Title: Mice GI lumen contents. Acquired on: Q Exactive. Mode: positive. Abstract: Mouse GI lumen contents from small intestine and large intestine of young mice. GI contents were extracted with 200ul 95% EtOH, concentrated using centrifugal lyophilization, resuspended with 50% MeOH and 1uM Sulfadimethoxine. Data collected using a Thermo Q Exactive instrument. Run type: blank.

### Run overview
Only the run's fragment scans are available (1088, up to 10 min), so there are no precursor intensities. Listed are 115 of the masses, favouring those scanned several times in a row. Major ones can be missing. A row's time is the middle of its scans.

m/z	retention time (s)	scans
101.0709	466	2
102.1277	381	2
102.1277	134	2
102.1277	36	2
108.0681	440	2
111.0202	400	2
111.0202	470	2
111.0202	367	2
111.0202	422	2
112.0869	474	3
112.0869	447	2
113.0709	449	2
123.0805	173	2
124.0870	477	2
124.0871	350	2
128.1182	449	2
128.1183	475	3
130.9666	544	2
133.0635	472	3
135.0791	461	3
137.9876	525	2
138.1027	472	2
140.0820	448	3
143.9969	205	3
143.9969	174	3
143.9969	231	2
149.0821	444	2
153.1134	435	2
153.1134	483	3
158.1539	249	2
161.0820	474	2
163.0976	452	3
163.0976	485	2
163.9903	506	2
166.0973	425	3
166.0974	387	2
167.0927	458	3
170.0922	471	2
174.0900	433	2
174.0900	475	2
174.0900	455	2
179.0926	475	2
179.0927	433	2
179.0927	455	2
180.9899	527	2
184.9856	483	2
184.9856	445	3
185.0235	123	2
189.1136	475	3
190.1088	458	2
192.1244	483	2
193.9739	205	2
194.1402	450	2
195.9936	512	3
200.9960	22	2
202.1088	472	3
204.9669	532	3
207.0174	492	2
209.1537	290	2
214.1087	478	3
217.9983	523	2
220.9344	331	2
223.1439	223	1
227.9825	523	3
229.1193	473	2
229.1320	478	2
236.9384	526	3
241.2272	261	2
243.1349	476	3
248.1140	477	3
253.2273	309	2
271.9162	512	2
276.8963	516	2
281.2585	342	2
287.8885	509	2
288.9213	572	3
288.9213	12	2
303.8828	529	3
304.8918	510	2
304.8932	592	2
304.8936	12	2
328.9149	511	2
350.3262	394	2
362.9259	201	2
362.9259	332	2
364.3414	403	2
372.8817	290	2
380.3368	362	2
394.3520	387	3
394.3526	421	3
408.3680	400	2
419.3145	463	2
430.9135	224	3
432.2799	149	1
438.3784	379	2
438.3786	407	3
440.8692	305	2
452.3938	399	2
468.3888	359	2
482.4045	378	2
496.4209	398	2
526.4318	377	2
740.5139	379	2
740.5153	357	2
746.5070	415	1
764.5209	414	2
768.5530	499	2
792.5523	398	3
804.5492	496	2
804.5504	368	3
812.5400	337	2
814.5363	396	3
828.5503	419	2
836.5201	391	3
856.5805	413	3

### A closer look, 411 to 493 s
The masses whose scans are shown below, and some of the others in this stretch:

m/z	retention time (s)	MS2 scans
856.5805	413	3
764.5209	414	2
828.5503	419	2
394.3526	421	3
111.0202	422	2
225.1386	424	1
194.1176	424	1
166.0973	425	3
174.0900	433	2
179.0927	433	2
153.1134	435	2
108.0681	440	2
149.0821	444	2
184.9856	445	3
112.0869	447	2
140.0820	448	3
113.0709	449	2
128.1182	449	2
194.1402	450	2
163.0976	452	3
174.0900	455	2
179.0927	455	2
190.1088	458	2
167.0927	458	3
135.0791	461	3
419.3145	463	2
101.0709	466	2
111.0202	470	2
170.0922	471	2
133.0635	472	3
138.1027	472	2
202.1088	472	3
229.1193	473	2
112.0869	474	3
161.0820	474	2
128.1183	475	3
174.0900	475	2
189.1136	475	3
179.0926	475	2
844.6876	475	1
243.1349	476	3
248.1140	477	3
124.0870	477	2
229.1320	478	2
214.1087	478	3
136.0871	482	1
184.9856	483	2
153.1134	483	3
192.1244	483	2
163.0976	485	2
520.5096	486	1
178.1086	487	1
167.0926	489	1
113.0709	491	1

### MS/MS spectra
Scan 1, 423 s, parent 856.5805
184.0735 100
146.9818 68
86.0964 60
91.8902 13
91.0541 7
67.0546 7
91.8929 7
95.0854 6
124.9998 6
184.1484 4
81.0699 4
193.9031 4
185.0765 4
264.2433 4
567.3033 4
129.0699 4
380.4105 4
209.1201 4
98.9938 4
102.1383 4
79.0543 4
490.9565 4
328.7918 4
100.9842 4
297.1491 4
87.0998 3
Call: Ion formula probably C48H84NNaO8P+. Estimated probability 0.52. Class: Glycerophospholipids.
Annotated peaks:
  146.9818 = C2H5NaO4P+
  129.0699 = C10H9+
  95.0854 = C7H11+
  91.0541 = C7H7+
  86.0964 = C5H12N+
  81.0699 = C6H9+
  67.0546 = C5H7+

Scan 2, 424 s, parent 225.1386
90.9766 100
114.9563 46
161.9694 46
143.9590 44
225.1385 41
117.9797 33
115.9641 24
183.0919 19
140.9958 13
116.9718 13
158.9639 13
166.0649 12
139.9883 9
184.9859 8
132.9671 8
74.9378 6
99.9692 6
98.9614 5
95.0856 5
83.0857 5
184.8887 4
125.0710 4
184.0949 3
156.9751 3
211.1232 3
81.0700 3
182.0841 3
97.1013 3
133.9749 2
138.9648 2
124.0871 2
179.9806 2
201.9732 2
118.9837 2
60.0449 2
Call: Ion formula probably C15H17N2+. This spectrum alone may not be enough to confirm it. Some main peaks are unassigned, so the spectrum may be mixed.

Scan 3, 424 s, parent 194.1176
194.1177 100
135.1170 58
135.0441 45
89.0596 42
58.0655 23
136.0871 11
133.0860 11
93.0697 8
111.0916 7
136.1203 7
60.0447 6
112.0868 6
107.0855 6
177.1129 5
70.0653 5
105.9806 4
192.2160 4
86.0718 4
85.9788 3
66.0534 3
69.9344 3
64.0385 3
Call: Ion formula probably C11H16NO2+. Estimated probability 0.80.
Annotated peaks:
  194.1177 = C11H16NO2+ (precursor)
  135.1170 = C10H15+ (loss of CHNO2)
  135.0441 = C8H7O2+ (loss of C3H9N)
  107.0855 = C8H11+ (loss of C3H5NO2)
  93.0697 = C7H9+ (loss of C4H7NO2)
  70.0653 = C4H8N+ (loss of C7H8O2)
  64.0385 = CH6NO2+ (loss of C10H10)
  60.0447 = C2H6NO+ (loss of C9H10O)
  58.0655 = C3H8N+ (loss of C8H8O2)

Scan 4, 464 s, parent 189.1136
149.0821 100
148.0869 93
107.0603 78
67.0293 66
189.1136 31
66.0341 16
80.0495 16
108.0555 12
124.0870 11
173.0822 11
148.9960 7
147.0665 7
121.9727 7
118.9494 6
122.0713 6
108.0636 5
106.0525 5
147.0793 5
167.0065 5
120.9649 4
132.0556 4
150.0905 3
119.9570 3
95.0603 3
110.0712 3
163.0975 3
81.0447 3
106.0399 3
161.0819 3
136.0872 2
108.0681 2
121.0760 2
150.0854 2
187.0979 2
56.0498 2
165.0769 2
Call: Ion formula probably C10H13N4+. Estimated probability 0.69.
Annotated peaks:
  189.1136 = C10H13N4+ (precursor)
  173.0822 = C9H9N4+ (loss of CH4)
  149.0821 = C7H9N4+ (loss of C3H4)
  148.0869 = C8H10N3+ (loss of C2H3N)
  147.0665 = C7H7N4+ (loss of C3H6)
  124.0870 = C6H10N3+ (loss of C4H3N)
  122.0713 = C6H8N3+ (loss of C4H5N)
  108.0555 = C5H6N3+ (loss of C5H7N)
  107.0603 = C6H7N2+ (loss of C4H6N2)
  80.0495 = C5H6N+ (loss of C5H7N3)
  67.0293 = C3H3N2+ (loss of C7H10N2)
  66.0341 = C4H4N+ (loss of C6H9N3)

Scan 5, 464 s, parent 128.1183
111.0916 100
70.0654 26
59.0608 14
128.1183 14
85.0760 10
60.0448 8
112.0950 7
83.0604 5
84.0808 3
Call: Composition C6H14N3+; not identified further. Estimated probability 1.00.
Candidates for C6H13N3 [M+H]+, with the chance of each:
  2-(2-methyl-4,5-dihydroimidazol-1-yl)ethanamine, CC1=NCCN1CCN (10%)
  something else (90%)
Annotated peaks:
  128.1183 = C6H14N3+ (precursor)
  111.0916 = C6H11N2+ (loss of NH3)
  85.0760 = C4H9N2+ (loss of C2H5N)
  83.0604 = C4H7N2+ (loss of C2H7N)
  70.0654 = C4H8N+ (loss of C2H6N2)
  59.0608 = C2H7N2+ (loss of C4H7N)

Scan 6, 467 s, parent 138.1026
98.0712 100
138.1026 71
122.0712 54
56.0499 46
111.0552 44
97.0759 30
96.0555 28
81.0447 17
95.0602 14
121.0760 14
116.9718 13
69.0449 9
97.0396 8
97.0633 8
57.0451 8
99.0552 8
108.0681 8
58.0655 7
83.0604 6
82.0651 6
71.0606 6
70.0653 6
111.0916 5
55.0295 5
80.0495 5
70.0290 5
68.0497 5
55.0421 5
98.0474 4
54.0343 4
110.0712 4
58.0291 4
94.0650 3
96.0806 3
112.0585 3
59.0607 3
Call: Composition C7H12N3+; not identified further. Estimated probability 0.96.
Annotated peaks:
  138.1026 = C7H12N3+ (precursor)
  122.0712 = C6H8N3+ (loss of CH4)
  121.0760 = C7H9N2+ (loss of NH3)
  111.0916 = C6H11N2+ (loss of HCN)
  110.0712 = C5H8N3+ (loss of C2H4)
  98.0712 = C4H8N3+ (loss of C3H4)
  97.0759 = C5H9N2+ (loss of C2H3N)
  96.0555 = C4H6N3+ (loss of C3H6)
  95.0602 = C5H7N2+ (loss of C2H5N)
  83.0604 = C4H7N2+ (loss of C3H5N)
  82.0651 = C5H8N+ (loss of C2H4N2)
  81.0447 = C4H5N2+ (loss of C3H7N)
  80.0495 = C5H6N+ (loss of C2H6N2)
  71.0606 = C3H7N2+ (loss of C4H5N)
  70.0653 = C4H8N+ (loss of C3H4N2)
  69.0449 = C3H5N2+ (loss of C4H7N)
  68.0497 = C4H6N+ (loss of C3H6N2)
  58.0655 = C3H8N+ (loss of C4H4N2)
  57.0451 = C2H5N2+ (loss of C5H7N)
  56.0499 = C3H6N+ (loss of C4H6N2)
  55.0295 = C2H3N2+ (loss of C5H9N)
  54.0343 = C3H4N+ (loss of C4H8N2)

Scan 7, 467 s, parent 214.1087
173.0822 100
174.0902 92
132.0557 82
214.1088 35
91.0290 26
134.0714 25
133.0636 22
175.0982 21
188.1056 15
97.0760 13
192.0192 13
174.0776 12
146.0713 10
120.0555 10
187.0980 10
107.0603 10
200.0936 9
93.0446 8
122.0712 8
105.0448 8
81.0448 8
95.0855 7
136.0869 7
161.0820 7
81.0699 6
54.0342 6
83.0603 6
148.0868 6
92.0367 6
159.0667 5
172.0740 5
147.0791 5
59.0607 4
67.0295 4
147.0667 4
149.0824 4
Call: Composition C11H12N5+; not identified further. Estimated probability 0.96.
Annotated peaks:
  214.1088 = C11H12N5+ (precursor)
  200.0936 = C10H10N5+ (loss of CH2)
  188.1056 = C10H12N4+•
  187.0980 = C10H11N4+ (loss of HCN)
  175.0982 = C9H11N4+ (loss of C2HN)
  174.0902 = C9H10N4+•
  174.0776 = C8H8N5+ (loss of C3H4)
  173.0822 = C9H9N4+ (loss of C2H3N)
  161.0820 = C8H9N4+ (loss of C3H3N)
  159.0667 = C8H7N4+ (loss of C3H5N)
  149.0824 = C7H9N4+ (loss of C4H3N)
  148.0868 = C8H10N3+ (loss of C3H2N2)
  147.0667 = C7H7N4+ (loss of C4H5N)
  146.0713 = C8H8N3+ (loss of C3H4N2)
  136.0869 = C7H10N3+ (loss of C4H2N2)
  134.0714 = C7H8N3+ (loss of C4H4N2)
  133.0636 = C7H7N3+•
  132.0557 = C7H6N3+ (loss of C4H6N2)
  122.0712 = C6H8N3+ (loss of C5H4N2)
  120.0555 = C6H6N3+ (loss of C5H6N2)
  107.0603 = C6H7N2+ (loss of C5H5N3)
  105.0448 = C6H5N2+ (loss of C5H7N3)
  97.0760 = C5H9N2+ (loss of C6H3N3)
  93.0446 = C5H5N2+ (loss of C6H7N3)
  91.0290 = C5H3N2+ (loss of C6H9N3)
  83.0603 = C4H7N2+ (loss of C7H5N3)
  81.0699 = C6H9+ (loss of C5H3N5)
  81.0448 = C4H5N2+ (loss of C7H7N3)
  67.0295 = C3H3N2+ (loss of C8H9N3)
  59.0607 = C2H7N2+ (loss of C9H5N3)
  54.0342 = C3H4N+ (loss of C8H8N4)

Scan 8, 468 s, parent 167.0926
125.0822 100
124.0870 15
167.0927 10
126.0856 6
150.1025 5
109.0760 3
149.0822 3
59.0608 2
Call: Composition C7H11N4O+; not identified further. Estimated probability 0.98. Class: Organonitrogen compounds.
Annotated peaks:
  167.0927 = C7H11N4O+ (precursor)
  125.0822 = C5H9N4+ (loss of C2H2O)
  124.0870 = C6H10N3+ (loss of HNCO)

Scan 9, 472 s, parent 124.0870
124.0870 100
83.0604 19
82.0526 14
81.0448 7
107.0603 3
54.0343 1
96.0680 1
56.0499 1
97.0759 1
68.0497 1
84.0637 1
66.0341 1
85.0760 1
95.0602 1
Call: Composition C6H10N3+; not identified further. Estimated probability 1.00.
Annotated peaks:
  124.0870 = C6H10N3+ (precursor)
  107.0603 = C6H7N2+ (loss of NH3)
  97.0759 = C5H9N2+ (loss of HCN)
  83.0604 = C4H7N2+ (loss of C2H3N)
  81.0448 = C4H5N2+ (loss of C2H5N)
  56.0499 = C3H6N+ (loss of C3H4N2)
  54.0343 = C3H4N+ (loss of C3H6N2)

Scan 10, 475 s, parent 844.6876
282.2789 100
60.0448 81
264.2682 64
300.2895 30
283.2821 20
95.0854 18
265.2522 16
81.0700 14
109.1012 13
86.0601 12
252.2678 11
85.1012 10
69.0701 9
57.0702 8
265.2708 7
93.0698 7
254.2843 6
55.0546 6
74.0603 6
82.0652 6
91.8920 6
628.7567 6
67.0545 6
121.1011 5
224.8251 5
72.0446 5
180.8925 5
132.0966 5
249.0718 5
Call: C48H94NO10+; most likely C48H93NO10 as [M+H]+. No structure assigned. Estimated probability 0.94.
Annotated peaks:
  300.2895 = C18H38NO2+
  282.2789 = C18H36NO+
  265.2522 = C18H33O+
  264.2682 = C18H34N+
  254.2843 = C17H36N+
  252.2678 = C17H34N+
  121.1011 = C9H13+
  109.1012 = C8H13+
  95.0854 = C7H11+
  93.0698 = C7H9+
  86.0601 = C4H8NO+
  85.1012 = C6H13+
  82.0652 = C5H8N+
  81.0700 = C6H9+
  74.0603 = C3H8NO+
  72.0446 = C3H6NO+
  69.0701 = C5H9+
  67.0545 = C5H7+
  60.0448 = C2H6NO+
  57.0702 = C4H9+
  55.0546 = C4H7+

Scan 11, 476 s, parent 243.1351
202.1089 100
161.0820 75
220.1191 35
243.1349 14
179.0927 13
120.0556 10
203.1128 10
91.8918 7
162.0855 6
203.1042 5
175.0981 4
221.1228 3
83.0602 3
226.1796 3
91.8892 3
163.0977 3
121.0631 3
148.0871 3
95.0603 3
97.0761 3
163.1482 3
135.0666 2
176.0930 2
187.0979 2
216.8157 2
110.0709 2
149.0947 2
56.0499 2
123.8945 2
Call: Composition C12H15N6+; not identified further. This ion alone may not settle the call. Estimated probability 0.97.
Annotated peaks:
  243.1349 = C12H15N6+ (precursor)
  203.1042 = C9H11N6+ (loss of C3H4)
  202.1089 = C10H12N5+ (loss of C2H3N)
  175.0981 = C9H11N4+ (loss of C3H4N2)
  161.0820 = C8H9N4+ (loss of C4H6N2)
  120.0556 = C6H6N3+ (loss of C6H9N3)

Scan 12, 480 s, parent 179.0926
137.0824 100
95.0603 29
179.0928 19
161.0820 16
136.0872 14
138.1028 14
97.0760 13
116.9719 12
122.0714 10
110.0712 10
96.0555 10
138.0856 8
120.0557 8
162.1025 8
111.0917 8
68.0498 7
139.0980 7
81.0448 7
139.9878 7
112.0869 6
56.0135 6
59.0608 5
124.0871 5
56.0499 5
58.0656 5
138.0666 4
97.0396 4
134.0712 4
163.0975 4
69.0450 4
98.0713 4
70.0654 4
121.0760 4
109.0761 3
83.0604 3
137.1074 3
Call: Composition C8H11N4O+; not identified further. Estimated probability 0.96.
Annotated peaks:
  179.0928 = C8H11N4O+ (precursor)
  161.0820 = C8H9N4+ (loss of H2O)
  138.0666 = C6H8N3O+ (loss of C2H3N)
  137.0824 = C6H9N4+ (loss of C2H2O)
  136.0872 = C7H10N3+ (loss of HNCO)
  134.0712 = C7H8N3+ (loss of CH3NO)
  124.0871 = C6H10N3+ (loss of C2HNO)
  122.0714 = C6H8N3+ (loss of C2H3NO)
  120.0557 = C6H6N3+ (loss of C2H5NO)
  112.0869 = C5H10N3+ (loss of C3HNO)
  111.0917 = C6H11N2+ (loss of C2N2O)
  110.0712 = C5H8N3+ (loss of C3H3NO)
  97.0760 = C5H9N2+ (loss of C3H2N2O)
  97.0396 = C4H5N2O+ (loss of C4H6N2)
  96.0555 = C4H6N3+ (loss of C4H5NO)
  95.0603 = C5H7N2+ (loss of C3H4N2O)
  81.0448 = C4H5N2+ (loss of C4H6N2O)
  68.0498 = C4H6N+ (loss of C4H5N3O)
  59.0608 = C2H7N2+ (loss of C6H4N2O)
  58.0656 = C3H8N+ (loss of C5H3N3O)
  56.0499 = C3H6N+ (loss of C5H5N3O)
  56.0135 = C2H2NO+ (loss of C6H9N3)

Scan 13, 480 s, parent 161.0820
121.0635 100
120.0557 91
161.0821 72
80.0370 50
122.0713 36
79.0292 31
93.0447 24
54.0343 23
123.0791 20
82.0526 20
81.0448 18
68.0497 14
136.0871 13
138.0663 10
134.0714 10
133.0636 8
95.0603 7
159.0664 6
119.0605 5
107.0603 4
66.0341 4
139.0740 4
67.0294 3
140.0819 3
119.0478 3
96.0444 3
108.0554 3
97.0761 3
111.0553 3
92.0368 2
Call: Composition C8H9N4+; not identified further. Estimated probability 1.00.
Annotated peaks:
  161.0821 = C8H9N4+ (precursor)
  134.0714 = C7H8N3+ (loss of HCN)
  122.0713 = C6H8N3+ (loss of C2HN)
  121.0635 = C6H7N3+•
  120.0557 = C6H6N3+ (loss of C2H3N)
  119.0605 = C7H7N2+ (loss of CH2N2)
  107.0603 = C6H7N2+ (loss of C2H2N2)
  95.0603 = C5H7N2+ (loss of C3H2N2)
  93.0447 = C5H5N2+ (loss of C3H4N2)
  81.0448 = C4H5N2+ (loss of C4H4N2)
  80.0370 = C4H4N2+•
  79.0292 = C4H3N2+ (loss of C4H6N2)
  68.0497 = C4H6N+ (loss of C4H3N3)
  66.0341 = C4H4N+ (loss of C4H5N3)
  54.0343 = C3H4N+ (loss of C5H5N3)

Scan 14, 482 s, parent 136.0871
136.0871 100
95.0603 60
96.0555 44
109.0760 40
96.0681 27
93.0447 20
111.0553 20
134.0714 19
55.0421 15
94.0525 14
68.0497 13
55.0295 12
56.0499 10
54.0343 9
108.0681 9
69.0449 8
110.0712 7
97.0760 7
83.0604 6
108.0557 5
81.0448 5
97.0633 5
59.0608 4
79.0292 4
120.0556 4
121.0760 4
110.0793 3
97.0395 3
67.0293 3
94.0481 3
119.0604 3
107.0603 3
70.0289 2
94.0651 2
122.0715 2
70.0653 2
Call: Composition C7H10N3+; not identified further. Estimated probability 0.94.
Annotated peaks:
  136.0871 = C7H10N3+ (precursor)
  120.0556 = C6H6N3+ (loss of CH4)
  119.0604 = C7H7N2+ (loss of NH3)
  110.0712 = C5H8N3+ (loss of C2H2)
  109.0760 = C6H9N2+ (loss of HCN)
  108.0681 = C6H8N2+•
  108.0557 = C5H6N3+ (loss of C2H4)
  107.0603 = C6H7N2+ (loss of CH3N)
  97.0760 = C5H9N2+ (loss of C2HN)
  96.0555 = C4H6N3+ (loss of C3H4)
  95.0603 = C5H7N2+ (loss of C2H3N)
  94.0525 = C5H6N2+•
  93.0447 = C5H5N2+ (loss of C2H5N)
  83.0604 = C4H7N2+ (loss of C3H3N)
  81.0448 = C4H5N2+ (loss of C3H5N)
  79.0292 = C4H3N2+ (loss of C3H7N)
  69.0449 = C3H5N2+ (loss of C4H5N)
  68.0497 = C4H6N+ (loss of C3H4N2)
  67.0293 = C3H3N2+ (loss of C4H7N)
  59.0608 = C2H7N2+ (loss of C5H3N)
  56.0499 = C3H6N+ (loss of C4H4N2)
  55.0295 = C2H3N2+ (loss of C5H7N)
  54.0343 = C3H4N+ (loss of C4H6N2)

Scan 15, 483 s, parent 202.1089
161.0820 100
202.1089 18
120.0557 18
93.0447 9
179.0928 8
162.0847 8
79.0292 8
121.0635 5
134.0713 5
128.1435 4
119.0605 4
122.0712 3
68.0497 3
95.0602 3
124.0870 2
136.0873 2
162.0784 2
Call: Composition C10H12N5+; not identified further. Estimated probability 0.99.
Annotated peaks:
  202.1089 = C10H12N5+ (precursor)
  161.0820 = C8H9N4+ (loss of C2H3N)
  134.0713 = C7H8N3+ (loss of C3H4N2)
  120.0557 = C6H6N3+ (loss of C4H6N2)
  93.0447 = C5H5N2+ (loss of C5H7N3)
  79.0292 = C4H3N2+ (loss of C6H9N3)

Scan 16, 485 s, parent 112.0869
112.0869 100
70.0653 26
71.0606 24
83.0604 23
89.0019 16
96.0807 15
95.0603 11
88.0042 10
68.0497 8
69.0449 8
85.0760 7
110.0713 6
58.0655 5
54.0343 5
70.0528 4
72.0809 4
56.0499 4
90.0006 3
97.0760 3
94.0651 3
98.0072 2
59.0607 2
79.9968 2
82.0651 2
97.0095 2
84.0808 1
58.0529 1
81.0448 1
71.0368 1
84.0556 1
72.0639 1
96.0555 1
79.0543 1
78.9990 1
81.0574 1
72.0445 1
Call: Composition C5H10N3+; not identified further. Estimated probability 1.00.
Annotated peaks:
  112.0869 = C5H10N3+ (precursor)
  95.0603 = C5H7N2+ (loss of NH3)
  85.0760 = C4H9N2+ (loss of HCN)
  83.0604 = C4H7N2+ (loss of CH3N)
  81.0448 = C4H5N2+ (loss of CH5N)
  72.0809 = C4H10N+ (loss of CN2)
  71.0606 = C3H7N2+ (loss of C2H3N)
  70.0653 = C4H8N+ (loss of CH2N2)
  69.0449 = C3H5N2+ (loss of C2H5N)
  68.0497 = C4H6N+ (loss of CH4N2)
  59.0607 = C2H7N2+ (loss of C3H3N)
  58.0655 = C3H8N+ (loss of C2H2N2)
  56.0499 = C3H6N+ (loss of C2H4N2)
  54.0343 = C3H4N+ (loss of C2H6N2)

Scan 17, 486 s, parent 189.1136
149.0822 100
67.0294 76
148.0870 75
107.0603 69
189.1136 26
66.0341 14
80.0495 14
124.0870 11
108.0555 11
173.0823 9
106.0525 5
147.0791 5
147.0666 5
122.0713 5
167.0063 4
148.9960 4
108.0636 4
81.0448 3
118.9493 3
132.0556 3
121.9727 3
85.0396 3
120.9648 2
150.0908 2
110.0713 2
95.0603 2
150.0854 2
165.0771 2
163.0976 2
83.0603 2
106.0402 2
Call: Ion formula probably C10H13N4+. Estimated probability 0.69.
Annotated peaks:
  189.1136 = C10H13N4+ (precursor)
  173.0823 = C9H9N4+ (loss of CH4)
  149.0822 = C7H9N4+ (loss of C3H4)
  148.0870 = C8H10N3+ (loss of C2H3N)
  147.0666 = C7H7N4+ (loss of C3H6)
  124.0870 = C6H10N3+ (loss of C4H3N)
  122.0713 = C6H8N3+ (loss of C4H5N)
  108.0555 = C5H6N3+ (loss of C5H7N)
  107.0603 = C6H7N2+ (loss of C4H6N2)
  80.0495 = C5H6N+ (loss of C5H7N3)
  67.0294 = C3H3N2+ (loss of C7H10N2)
  66.0341 = C4H4N+ (loss of C6H9N3)

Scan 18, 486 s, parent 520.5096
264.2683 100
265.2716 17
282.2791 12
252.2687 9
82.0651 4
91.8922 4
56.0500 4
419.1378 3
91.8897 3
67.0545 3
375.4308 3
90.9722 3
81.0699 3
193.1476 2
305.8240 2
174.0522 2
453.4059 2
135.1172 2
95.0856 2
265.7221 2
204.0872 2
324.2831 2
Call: Cer 18:1;O2/16:0, C34H67NO3, [M+H-H2O]+; ceramide by its class-specific fragments.
Annotated peaks:
  282.2791 = C18H36NO+
  264.2683 = C18H34N+
  252.2687 = C17H34N+
  82.0651 = C5H8N+

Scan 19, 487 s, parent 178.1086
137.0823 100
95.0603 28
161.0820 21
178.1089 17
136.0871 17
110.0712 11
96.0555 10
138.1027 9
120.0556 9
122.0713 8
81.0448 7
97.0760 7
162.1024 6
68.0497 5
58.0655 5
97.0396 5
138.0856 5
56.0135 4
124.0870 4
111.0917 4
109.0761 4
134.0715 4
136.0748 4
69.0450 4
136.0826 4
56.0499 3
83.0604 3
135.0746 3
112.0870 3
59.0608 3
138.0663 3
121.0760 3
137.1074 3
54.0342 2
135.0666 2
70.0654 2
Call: Composition C8H12N5+; not identified further. Estimated probability 1.00.
Annotated peaks:
  178.1089 = C8H12N5+ (precursor)
  161.0820 = C8H9N4+ (loss of NH3)
  138.1027 = C7H12N3+ (loss of CN2)
  137.0823 = C6H9N4+ (loss of C2H3N)
  136.0871 = C7H10N3+ (loss of CH2N2)
  124.0870 = C6H10N3+ (loss of C2H2N2)
  122.0713 = C6H8N3+ (loss of C2H4N2)
  120.0556 = C6H6N3+ (loss of C2H6N2)
  111.0917 = C6H11N2+ (loss of C2HN3)
  110.0712 = C5H8N3+ (loss of C3H4N2)
  97.0760 = C5H9N2+ (loss of C3H3N3)
  96.0555 = C4H6N3+ (loss of C4H6N2)
  95.0603 = C5H7N2+ (loss of C3H5N3)
  81.0448 = C4H5N2+ (loss of C4H7N3)
  68.0497 = C4H6N+ (loss of C4H6N4)
  58.0655 = C3H8N+ (loss of C5H4N4)

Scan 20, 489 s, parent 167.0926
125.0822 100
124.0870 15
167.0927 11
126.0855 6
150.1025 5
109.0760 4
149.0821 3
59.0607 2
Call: Composition C7H11N4O+; not identified further. Estimated probability 0.98. Class: Organonitrogen compounds.
Annotated peaks:
  167.0927 = C7H11N4O+ (precursor)
  125.0822 = C5H9N4+ (loss of C2H2O)
  124.0870 = C6H10N3+ (loss of HNCO)

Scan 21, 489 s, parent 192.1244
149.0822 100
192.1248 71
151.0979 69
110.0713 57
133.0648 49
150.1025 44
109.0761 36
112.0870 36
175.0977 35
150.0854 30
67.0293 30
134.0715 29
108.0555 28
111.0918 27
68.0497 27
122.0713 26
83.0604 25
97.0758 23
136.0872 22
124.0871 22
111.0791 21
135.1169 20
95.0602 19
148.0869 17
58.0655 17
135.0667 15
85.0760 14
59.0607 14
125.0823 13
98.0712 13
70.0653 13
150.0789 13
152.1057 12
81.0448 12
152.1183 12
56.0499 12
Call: Ion formula probably C9H14N5+. Estimated probability 0.56.
Annotated peaks:
  192.1248 = C9H14N5+ (precursor)
  175.0977 = C9H11N4+ (loss of NH3)
  152.1183 = C8H14N3+ (loss of CN2)
  151.0979 = C7H11N4+ (loss of C2H3N)
  150.1025 = C8H12N3+ (loss of CH2N2)
  149.0822 = C7H9N4+ (loss of C2H5N)
  148.0869 = C8H10N3+ (loss of CH4N2)
  136.0872 = C7H10N3+ (loss of C2H4N2)
  134.0715 = C7H8N3+ (loss of C2H6N2)
  125.0823 = C5H9N4+ (loss of C4H5N)
  124.0871 = C6H10N3+ (loss of C3H4N2)
  122.0713 = C6H8N3+ (loss of C3H6N2)
  112.0870 = C5H10N3+ (loss of C4H4N2)
  111.0918 = C6H11N2+ (loss of C3H3N3)
  110.0713 = C5H8N3+ (loss of C4H6N2)
  109.0761 = C6H9N2+ (loss of C3H5N3)
  108.0555 = C5H6N3+ (loss of C4H8N2)
  98.0712 = C4H8N3+ (loss of C5H6N2)
  97.0758 = C5H9N2+ (loss of C4H5N3)
  95.0602 = C5H7N2+ (loss of C4H7N3)
  85.0760 = C4H9N2+ (loss of C5H5N3)
  83.0604 = C4H7N2+ (loss of C5H7N3)
  81.0448 = C4H5N2+ (loss of C5H9N3)
  70.0653 = C4H8N+ (loss of C5H6N4)
  68.0497 = C4H6N+ (loss of C5H8N4)
  67.0293 = C3H3N2+ (loss of C6H11N3)
  59.0607 = C2H7N2+ (loss of C7H7N3)
  58.0655 = C3H8N+ (loss of C6H6N4)
  56.0499 = C3H6N+ (loss of C6H8N4)

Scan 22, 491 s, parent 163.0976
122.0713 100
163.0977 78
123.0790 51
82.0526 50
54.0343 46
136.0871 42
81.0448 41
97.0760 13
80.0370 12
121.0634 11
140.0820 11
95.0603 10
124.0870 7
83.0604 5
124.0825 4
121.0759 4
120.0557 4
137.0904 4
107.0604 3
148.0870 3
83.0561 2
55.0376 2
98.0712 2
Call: Composition C8H11N4+; not identified further. Estimated probability 1.00.
Annotated peaks:
  163.0977 = C8H11N4+ (precursor)
  136.0871 = C7H10N3+ (loss of HCN)
  124.0870 = C6H10N3+ (loss of C2HN)
  123.0790 = C6H9N3+•
  122.0713 = C6H8N3+ (loss of C2H3N)
  121.0759 = C7H9N2+ (loss of CH2N2)
  121.0634 = C6H7N3+•
  97.0760 = C5H9N2+ (loss of C3H2N2)
  95.0603 = C5H7N2+ (loss of C3H4N2)
  83.0604 = C4H7N2+ (loss of C4H4N2)
  81.0448 = C4H5N2+ (loss of C4H6N2)
  80.0370 = C4H4N2+•
  54.0343 = C3H4N+ (loss of C5H7N3)

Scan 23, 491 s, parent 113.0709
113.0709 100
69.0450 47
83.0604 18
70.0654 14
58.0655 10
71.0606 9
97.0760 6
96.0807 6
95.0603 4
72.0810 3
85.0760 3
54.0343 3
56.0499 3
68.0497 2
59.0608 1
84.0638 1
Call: Composition C5H9N2O+; not identified further. Estimated probability 1.00.
Annotated peaks:
  113.0709 = C5H9N2O+ (precursor)
  95.0603 = C5H7N2+ (loss of H2O)
  85.0760 = C4H9N2+ (loss of CO)
  83.0604 = C4H7N2+ (loss of CH2O)
  71.0606 = C3H7N2+ (loss of C2H2O)
  70.0654 = C4H8N+ (loss of HNCO)
  69.0450 = C3H5N2+ (loss of C2H4O)
  68.0497 = C4H6N+ (loss of CH3NO)
  58.0655 = C3H8N+ (loss of C2HNO)
  56.0499 = C3H6N+ (loss of C2H3NO)
  54.0343 = C3H4N+ (loss of C2H5NO)

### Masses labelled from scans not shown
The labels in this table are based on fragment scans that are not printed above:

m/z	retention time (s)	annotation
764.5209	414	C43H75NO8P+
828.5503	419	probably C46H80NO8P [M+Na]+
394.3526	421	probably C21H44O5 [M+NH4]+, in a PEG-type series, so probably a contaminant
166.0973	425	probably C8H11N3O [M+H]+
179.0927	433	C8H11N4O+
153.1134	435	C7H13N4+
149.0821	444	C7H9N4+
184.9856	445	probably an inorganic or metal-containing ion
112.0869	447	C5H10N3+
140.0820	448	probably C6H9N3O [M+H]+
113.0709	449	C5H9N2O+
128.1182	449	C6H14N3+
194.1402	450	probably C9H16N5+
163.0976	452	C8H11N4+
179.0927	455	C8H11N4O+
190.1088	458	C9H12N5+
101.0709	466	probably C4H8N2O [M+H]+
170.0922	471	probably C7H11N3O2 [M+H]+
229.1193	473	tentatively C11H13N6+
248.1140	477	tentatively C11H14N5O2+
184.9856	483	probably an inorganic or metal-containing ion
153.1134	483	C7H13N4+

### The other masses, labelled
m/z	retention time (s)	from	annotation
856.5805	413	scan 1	tentatively C48H84NNaO8P+
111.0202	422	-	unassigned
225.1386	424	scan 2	tentatively C15H17N2+ (the spectrum may be mixed)
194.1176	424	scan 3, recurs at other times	tentatively C11H16NO2+ (perhaps background, or a peak's tail)
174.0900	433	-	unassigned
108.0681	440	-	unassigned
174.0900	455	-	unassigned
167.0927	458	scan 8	C7H11N4O+
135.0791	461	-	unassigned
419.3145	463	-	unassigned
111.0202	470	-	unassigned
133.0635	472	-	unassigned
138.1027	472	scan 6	C7H12N3+
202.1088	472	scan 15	C10H12N5+
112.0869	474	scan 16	C5H10N3+
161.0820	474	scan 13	C8H9N4+
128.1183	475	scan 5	C6H14N3+
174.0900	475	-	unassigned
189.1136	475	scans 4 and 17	tentatively C10H13N4+
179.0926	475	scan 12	C8H11N4O+
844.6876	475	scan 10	probably C48H93NO10 [M+H]+
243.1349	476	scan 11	probably C12H15N6+
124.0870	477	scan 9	C6H10N3+
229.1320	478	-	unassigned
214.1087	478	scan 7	C11H12N5+
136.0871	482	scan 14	C7H10N3+
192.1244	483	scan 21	tentatively C9H14N5+
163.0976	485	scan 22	C8H11N4+
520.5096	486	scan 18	Cer 18:1;O2/16:0, C34H67NO3 [M+H-H2O]+
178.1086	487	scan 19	C8H12N5+
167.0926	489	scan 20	C7H11N4O+
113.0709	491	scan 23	C5H9N2O+